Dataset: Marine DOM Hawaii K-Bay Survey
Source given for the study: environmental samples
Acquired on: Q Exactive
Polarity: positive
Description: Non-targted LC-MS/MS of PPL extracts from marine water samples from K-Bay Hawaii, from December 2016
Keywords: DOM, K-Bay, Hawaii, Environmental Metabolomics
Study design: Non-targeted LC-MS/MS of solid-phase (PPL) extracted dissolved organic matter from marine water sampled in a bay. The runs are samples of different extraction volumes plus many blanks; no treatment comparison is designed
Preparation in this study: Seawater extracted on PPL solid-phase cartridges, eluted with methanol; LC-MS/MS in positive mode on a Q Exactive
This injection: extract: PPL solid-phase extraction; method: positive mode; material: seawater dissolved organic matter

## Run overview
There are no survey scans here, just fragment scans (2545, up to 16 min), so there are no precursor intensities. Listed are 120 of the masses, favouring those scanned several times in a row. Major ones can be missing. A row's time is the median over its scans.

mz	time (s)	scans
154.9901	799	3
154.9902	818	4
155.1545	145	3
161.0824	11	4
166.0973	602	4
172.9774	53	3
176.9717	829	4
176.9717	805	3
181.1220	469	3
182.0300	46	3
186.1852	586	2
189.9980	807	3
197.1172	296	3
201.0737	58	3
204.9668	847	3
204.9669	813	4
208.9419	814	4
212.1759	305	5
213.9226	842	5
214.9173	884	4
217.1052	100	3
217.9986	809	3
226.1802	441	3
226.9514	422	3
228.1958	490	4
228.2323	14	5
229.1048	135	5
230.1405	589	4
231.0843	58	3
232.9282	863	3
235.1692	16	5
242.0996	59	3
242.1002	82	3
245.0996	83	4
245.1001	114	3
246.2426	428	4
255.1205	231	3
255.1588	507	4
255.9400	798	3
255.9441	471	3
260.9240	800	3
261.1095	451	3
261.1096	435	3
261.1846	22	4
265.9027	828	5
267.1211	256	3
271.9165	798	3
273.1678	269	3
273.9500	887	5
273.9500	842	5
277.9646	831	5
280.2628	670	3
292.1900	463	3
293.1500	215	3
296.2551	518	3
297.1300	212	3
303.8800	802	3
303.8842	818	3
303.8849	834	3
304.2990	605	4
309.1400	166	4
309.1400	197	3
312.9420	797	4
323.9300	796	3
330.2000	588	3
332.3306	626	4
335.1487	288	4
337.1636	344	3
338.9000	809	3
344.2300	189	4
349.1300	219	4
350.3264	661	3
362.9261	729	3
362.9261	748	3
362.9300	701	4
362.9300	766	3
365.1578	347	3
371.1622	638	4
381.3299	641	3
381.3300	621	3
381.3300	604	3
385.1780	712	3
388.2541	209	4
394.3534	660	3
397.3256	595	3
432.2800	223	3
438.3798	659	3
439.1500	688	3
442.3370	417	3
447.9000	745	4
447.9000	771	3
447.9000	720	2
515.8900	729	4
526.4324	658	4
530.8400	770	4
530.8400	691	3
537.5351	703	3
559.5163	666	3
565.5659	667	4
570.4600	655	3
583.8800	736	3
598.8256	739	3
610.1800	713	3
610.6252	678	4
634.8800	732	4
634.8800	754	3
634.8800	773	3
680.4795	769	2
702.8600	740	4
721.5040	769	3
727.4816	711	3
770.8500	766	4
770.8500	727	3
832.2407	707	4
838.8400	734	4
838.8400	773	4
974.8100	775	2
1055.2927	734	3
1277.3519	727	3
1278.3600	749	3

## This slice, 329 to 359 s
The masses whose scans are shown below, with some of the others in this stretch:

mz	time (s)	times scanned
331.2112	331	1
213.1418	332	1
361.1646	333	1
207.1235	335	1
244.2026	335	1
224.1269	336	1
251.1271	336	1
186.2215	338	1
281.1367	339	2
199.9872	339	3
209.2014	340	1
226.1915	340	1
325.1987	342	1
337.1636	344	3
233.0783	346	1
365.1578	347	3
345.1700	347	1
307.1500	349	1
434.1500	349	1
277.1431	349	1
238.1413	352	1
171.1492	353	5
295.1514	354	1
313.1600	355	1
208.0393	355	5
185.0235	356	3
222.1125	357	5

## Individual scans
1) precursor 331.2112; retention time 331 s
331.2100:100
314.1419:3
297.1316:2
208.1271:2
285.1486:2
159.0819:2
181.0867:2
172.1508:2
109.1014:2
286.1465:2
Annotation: Tentative composition C15H32NaO6+. This ion alone may not settle the call.

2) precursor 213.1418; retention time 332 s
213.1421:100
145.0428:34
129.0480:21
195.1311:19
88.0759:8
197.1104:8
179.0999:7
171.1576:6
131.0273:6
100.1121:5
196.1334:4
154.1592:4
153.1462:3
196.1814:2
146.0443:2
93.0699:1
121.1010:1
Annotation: Mass differences fit H2O to 195.1311. Formula: undetermined. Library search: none.

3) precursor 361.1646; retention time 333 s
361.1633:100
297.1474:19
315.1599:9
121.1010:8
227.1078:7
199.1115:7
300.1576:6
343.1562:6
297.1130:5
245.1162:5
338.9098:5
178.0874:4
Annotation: Ion C20H25O6+, likely [M+H]+ of C20H24O6; structure open. Confidence 0.91.
Ranked candidates for C20H24O6 [M+H]+: 30% CC1=C(CCC2=CC(=O)OC2O)C2(C)CCCC3(C)C(=O)OC(C1=O)C32; 4% C=C1CCC2C3(C)CCCC24C(OC3=O)OC(C2=CC(=O)OC2O)CC14; 66% other
Peak assignments: 121.1010 = C9H13+; 199.1115 = C14H15O+; 227.1078 = C15H15O2+; 245.1162 = C15H17O3+; 297.1130 = C18H17O4+; 297.1474 = C19H21O3+ (CH2O2 + H2O lost); 315.1599 = C19H23O4+ (CH2O2 lost); 343.1562 = C20H23O5+ (H2O lost); 361.1633 = precursor

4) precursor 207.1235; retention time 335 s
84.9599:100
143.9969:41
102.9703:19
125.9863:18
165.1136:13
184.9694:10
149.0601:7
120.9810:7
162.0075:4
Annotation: Tentative composition C10H15N4O+. This spectrum alone may not be enough to confirm it. Much of the strong signal is not assigned to this ion.

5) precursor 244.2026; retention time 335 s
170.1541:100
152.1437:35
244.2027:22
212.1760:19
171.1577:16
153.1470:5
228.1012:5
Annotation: Ion formula C12H26N3O2+; adduct and structure open. Confidence 0.98.
Peak assignments: 152.1437 = C10H18N+ (C2H8N2O2 lost); 170.1541 = C10H20NO+ (C2H6N2O lost); 212.1760 = C11H22N3O+ (CH4O lost); 244.2027 = precursor

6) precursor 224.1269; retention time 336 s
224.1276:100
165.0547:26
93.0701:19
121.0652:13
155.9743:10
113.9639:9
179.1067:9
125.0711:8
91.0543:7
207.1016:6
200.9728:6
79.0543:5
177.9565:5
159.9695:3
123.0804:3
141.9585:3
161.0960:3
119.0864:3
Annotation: Ion formula C12H18NO3+; adduct and structure open. Confidence 0.99.
Peak assignments: 79.0543 = C6H7+; 91.0543 = C7H7+; 93.0701 = C7H9+; 119.0864 = C9H11+; 121.0652 = C8H9O+; 123.0804 = C8H11O+; 161.0960 = C11H13O+ (CH5NO2 lost); 165.0547 = C9H9O3+ (C3H9N lost); 179.1067 = C11H15O2+ (CH3NO lost); 207.1016 = C12H15O3+ (NH3 lost); 224.1276 = precursor

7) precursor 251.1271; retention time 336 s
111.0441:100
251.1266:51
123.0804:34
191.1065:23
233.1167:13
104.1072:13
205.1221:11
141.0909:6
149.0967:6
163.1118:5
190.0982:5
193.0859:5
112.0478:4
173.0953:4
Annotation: Tentative composition C14H19O4+. This spectrum alone may not be enough to confirm it. Confidence 0.66.
Peak assignments: 111.0441 = C6H7O2+; 123.0804 = C8H11O+; 141.0909 = C8H13O2+; 149.0967 = C10H13O+; 163.1118 = C11H15O+ (C3H4O3 lost); 173.0953 = C12H13O+ (C2H6O3 lost); 191.1065 = C12H15O2+ (C2H4O2 lost); 193.0859 = C11H13O3+ (C3H6O lost); 205.1221 = C13H17O2+ (CH2O2 lost); 233.1167 = C14H17O3+ (H2O lost); 251.1266 = precursor

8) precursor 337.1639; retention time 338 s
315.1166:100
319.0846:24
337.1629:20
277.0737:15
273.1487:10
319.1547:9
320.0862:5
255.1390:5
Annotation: Tentative composition C18H25O6+. This ion alone may not settle the call. Much of the strong signal is not assigned to this ion.

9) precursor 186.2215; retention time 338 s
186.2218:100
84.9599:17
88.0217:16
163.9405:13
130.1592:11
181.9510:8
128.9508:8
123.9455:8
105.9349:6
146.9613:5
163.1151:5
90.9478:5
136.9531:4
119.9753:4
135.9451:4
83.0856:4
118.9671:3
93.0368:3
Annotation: Ion formula C12H28N+; adduct and structure open. A better scan would help confirm this.

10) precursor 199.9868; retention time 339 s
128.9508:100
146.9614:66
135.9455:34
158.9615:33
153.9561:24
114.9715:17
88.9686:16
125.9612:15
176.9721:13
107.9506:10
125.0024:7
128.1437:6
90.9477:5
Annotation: Likely inorganic or metal-containing ion. Confidence 0.80.

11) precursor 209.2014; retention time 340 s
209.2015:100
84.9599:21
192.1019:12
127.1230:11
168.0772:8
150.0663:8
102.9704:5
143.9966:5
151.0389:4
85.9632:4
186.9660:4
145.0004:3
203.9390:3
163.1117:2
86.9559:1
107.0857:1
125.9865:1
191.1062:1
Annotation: Tentative composition C13H25N2+.

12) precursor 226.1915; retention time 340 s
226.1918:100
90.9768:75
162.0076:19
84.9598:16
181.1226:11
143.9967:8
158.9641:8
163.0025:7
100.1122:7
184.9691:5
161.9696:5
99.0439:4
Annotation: Ion formula C12H24N3O+; adduct and structure open. This ion alone may not settle the call.

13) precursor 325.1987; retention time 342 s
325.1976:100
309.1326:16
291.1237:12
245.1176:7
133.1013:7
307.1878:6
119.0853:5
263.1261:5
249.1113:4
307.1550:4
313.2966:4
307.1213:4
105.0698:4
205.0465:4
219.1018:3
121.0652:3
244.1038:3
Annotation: Mass differences fit H2O to 307.1878. Formula: undetermined. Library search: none.

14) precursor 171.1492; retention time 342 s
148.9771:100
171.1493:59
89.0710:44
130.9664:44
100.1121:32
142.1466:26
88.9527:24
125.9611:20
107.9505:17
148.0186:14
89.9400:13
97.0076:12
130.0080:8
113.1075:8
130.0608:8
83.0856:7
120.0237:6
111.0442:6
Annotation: Ion C9H19N2O+, likely [M+H]+ of C9H18N2O; structure open. Much of the strong signal is not assigned to this ion.

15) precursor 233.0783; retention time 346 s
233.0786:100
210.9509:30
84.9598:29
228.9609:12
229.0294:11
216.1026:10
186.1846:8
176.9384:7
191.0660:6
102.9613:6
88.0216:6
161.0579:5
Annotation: Likely inorganic or metal-containing ion. Confidence 0.80.

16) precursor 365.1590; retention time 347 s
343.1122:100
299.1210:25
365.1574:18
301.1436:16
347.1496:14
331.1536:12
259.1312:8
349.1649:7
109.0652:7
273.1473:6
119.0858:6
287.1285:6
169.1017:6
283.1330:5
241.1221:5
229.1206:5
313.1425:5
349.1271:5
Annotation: Tentative composition C19H25O7+. A better scan would help confirm this. Much of the strong signal is not assigned to this ion.

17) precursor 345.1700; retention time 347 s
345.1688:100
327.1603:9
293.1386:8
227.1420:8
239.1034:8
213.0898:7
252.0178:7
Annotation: Tentative composition C20H25O5+. Confidence 0.89.
Ranked candidates for C20H24O5 [M+H]+: 27% CCCc1cc(=O)oc2c(C(O)CC)c(O)c3c(c12)OC(C)(C)C=C3; 14% CCCc1cc(=O)oc2c(CCCO)c(O)c3c(c12)OC(C)(C)C=C3; 59% other
Peak assignments: 213.0898 = C14H13O2+; 227.1420 = C16H19O+; 293.1386 = C16H21O5+ (C4H4 lost); 327.1603 = C20H23O4+ (H2O lost); 345.1688 = precursor

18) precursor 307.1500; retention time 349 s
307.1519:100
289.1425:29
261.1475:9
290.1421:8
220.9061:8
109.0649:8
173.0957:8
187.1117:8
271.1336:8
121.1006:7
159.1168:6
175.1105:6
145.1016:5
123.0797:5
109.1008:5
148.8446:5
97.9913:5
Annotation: Tentative composition C15H24NaO5+. A better scan would help confirm this. Confidence 0.73.
Peak assignments: 109.0649 = C7H9O+; 109.1008 = C8H13+; 121.1006 = C9H13+; 123.0797 = C8H11O+; 145.1016 = C11H13+; 159.1168 = C12H15+; 173.0957 = C12H13O+; 175.1105 = C10H16NaO+; 187.1117 = C13H15O+; 261.1475 = C14H22NaO3+ (CH2O2 lost); 289.1425 = C15H22NaO4+ (H2O lost); 307.1519 = precursor

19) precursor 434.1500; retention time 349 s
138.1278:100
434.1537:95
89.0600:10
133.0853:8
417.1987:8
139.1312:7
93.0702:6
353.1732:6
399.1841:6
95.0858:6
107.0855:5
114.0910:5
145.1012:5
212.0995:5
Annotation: Formula: undetermined. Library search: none.

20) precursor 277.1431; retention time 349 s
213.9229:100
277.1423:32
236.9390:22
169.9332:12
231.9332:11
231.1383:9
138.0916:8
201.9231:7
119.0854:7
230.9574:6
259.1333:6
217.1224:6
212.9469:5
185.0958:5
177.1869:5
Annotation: Likely inorganic or metal-containing ion. Confidence 0.80.

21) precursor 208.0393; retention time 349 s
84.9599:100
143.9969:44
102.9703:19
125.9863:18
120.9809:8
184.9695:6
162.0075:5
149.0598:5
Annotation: Reads as calcium adduct ion (CaC7H10N3O2+). Confidence 0.80.

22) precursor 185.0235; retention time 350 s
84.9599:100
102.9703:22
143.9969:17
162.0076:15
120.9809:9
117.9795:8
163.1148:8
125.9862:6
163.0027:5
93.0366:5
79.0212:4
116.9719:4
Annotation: Reads as calcium adduct ion (CaC5H9N2O3+). Confidence 0.93.

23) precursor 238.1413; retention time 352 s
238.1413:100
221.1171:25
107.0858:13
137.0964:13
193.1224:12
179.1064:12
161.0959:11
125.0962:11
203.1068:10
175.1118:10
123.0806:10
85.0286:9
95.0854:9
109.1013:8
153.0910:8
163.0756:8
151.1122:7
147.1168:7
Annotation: Ion C11H21NNaO3+, likely [M+Na]+ of C11H21NO3; structure open. A better scan would help confirm this. Confidence 0.71.
Peak assignments: 85.0286 = C4H5O2+; 95.0854 = C7H11+; 107.0858 = C8H11+; 109.1013 = C8H13+; 123.0806 = C8H11O+; 125.0962 = C8H13O+; 137.0964 = C9H13O+; 147.1168 = C11H15+; 151.1122 = C10H15O+; 153.0910 = C9H13O2+; 161.0959 = C11H13O+; 179.1064 = C11H15O2+; 238.1413 = precursor

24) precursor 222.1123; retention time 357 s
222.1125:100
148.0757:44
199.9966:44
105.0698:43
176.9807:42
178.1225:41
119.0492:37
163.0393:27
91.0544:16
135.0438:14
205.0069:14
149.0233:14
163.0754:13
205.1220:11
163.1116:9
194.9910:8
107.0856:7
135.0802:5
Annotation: Ion C12H16NO3+, likely [M+H]+ of C12H15NO3; structure open. Confidence 0.97.
Peak assignments: 91.0544 = C7H7+; 105.0698 = C8H9+; 107.0856 = C8H11+; 119.0492 = C8H7O+; 135.0438 = C8H7O2+ (C4H9NO lost); 135.0802 = C9H11O+ (C3H5NO2 lost); 148.0757 = C9H10NO+ (C3H6O2 lost); 149.0233 = C8H5O3+ (C4H11N lost); 163.0393 = C9H7O3+ (C3H9N lost); 163.0754 = C10H11O2+ (C2H5NO lost); 163.1116 = C11H15O+ (CHNO2 lost); 178.1225 = C11H16NO+ (CO2 lost); 222.1125 = precursor

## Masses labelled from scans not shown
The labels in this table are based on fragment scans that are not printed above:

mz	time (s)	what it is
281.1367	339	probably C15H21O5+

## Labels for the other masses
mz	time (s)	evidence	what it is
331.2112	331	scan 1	tentatively C15H32NaO6+
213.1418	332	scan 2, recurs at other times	not assigned (perhaps background, or a peak's tail)
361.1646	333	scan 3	probably C20H24O6 [M+H]+
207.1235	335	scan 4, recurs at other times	tentatively C10H15N4O+ (the spectrum may be mixed) (perhaps background, or a peak's tail)
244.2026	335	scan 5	C12H26N3O2+
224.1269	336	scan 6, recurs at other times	C12H18NO3+ (perhaps background, or a peak's tail)
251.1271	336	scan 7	tentatively C14H19O4+
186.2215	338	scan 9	probably C12H28N+
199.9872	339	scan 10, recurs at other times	probably an inorganic or metal-containing ion (perhaps background, or a peak's tail)
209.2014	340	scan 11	tentatively C13H25N2+
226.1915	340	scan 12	probably C12H24N3O+
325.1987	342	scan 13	not assigned
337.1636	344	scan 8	tentatively C18H25O6+ (the spectrum may be mixed)
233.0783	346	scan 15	probably an inorganic or metal-containing ion
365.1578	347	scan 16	tentatively C19H25O7+ (the spectrum may be mixed)
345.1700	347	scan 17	tentatively C20H25O5+
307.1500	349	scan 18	tentatively C15H24NaO5+
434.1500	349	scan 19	not assigned
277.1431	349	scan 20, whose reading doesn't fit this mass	not assigned
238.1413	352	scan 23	probably C11H21NO3 [M+Na]+
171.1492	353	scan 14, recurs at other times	probably C9H18N2O [M+H]+ (the spectrum may be mixed) (perhaps background, or a peak's tail)
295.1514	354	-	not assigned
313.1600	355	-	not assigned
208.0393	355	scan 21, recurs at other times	probably a calcium adduct ion (perhaps background, or a peak's tail)
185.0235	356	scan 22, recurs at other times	probably a calcium adduct ion (perhaps background, or a peak's tail)
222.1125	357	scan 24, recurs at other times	probably C12H15NO3 [M+H]+ (perhaps background, or a peak's tail)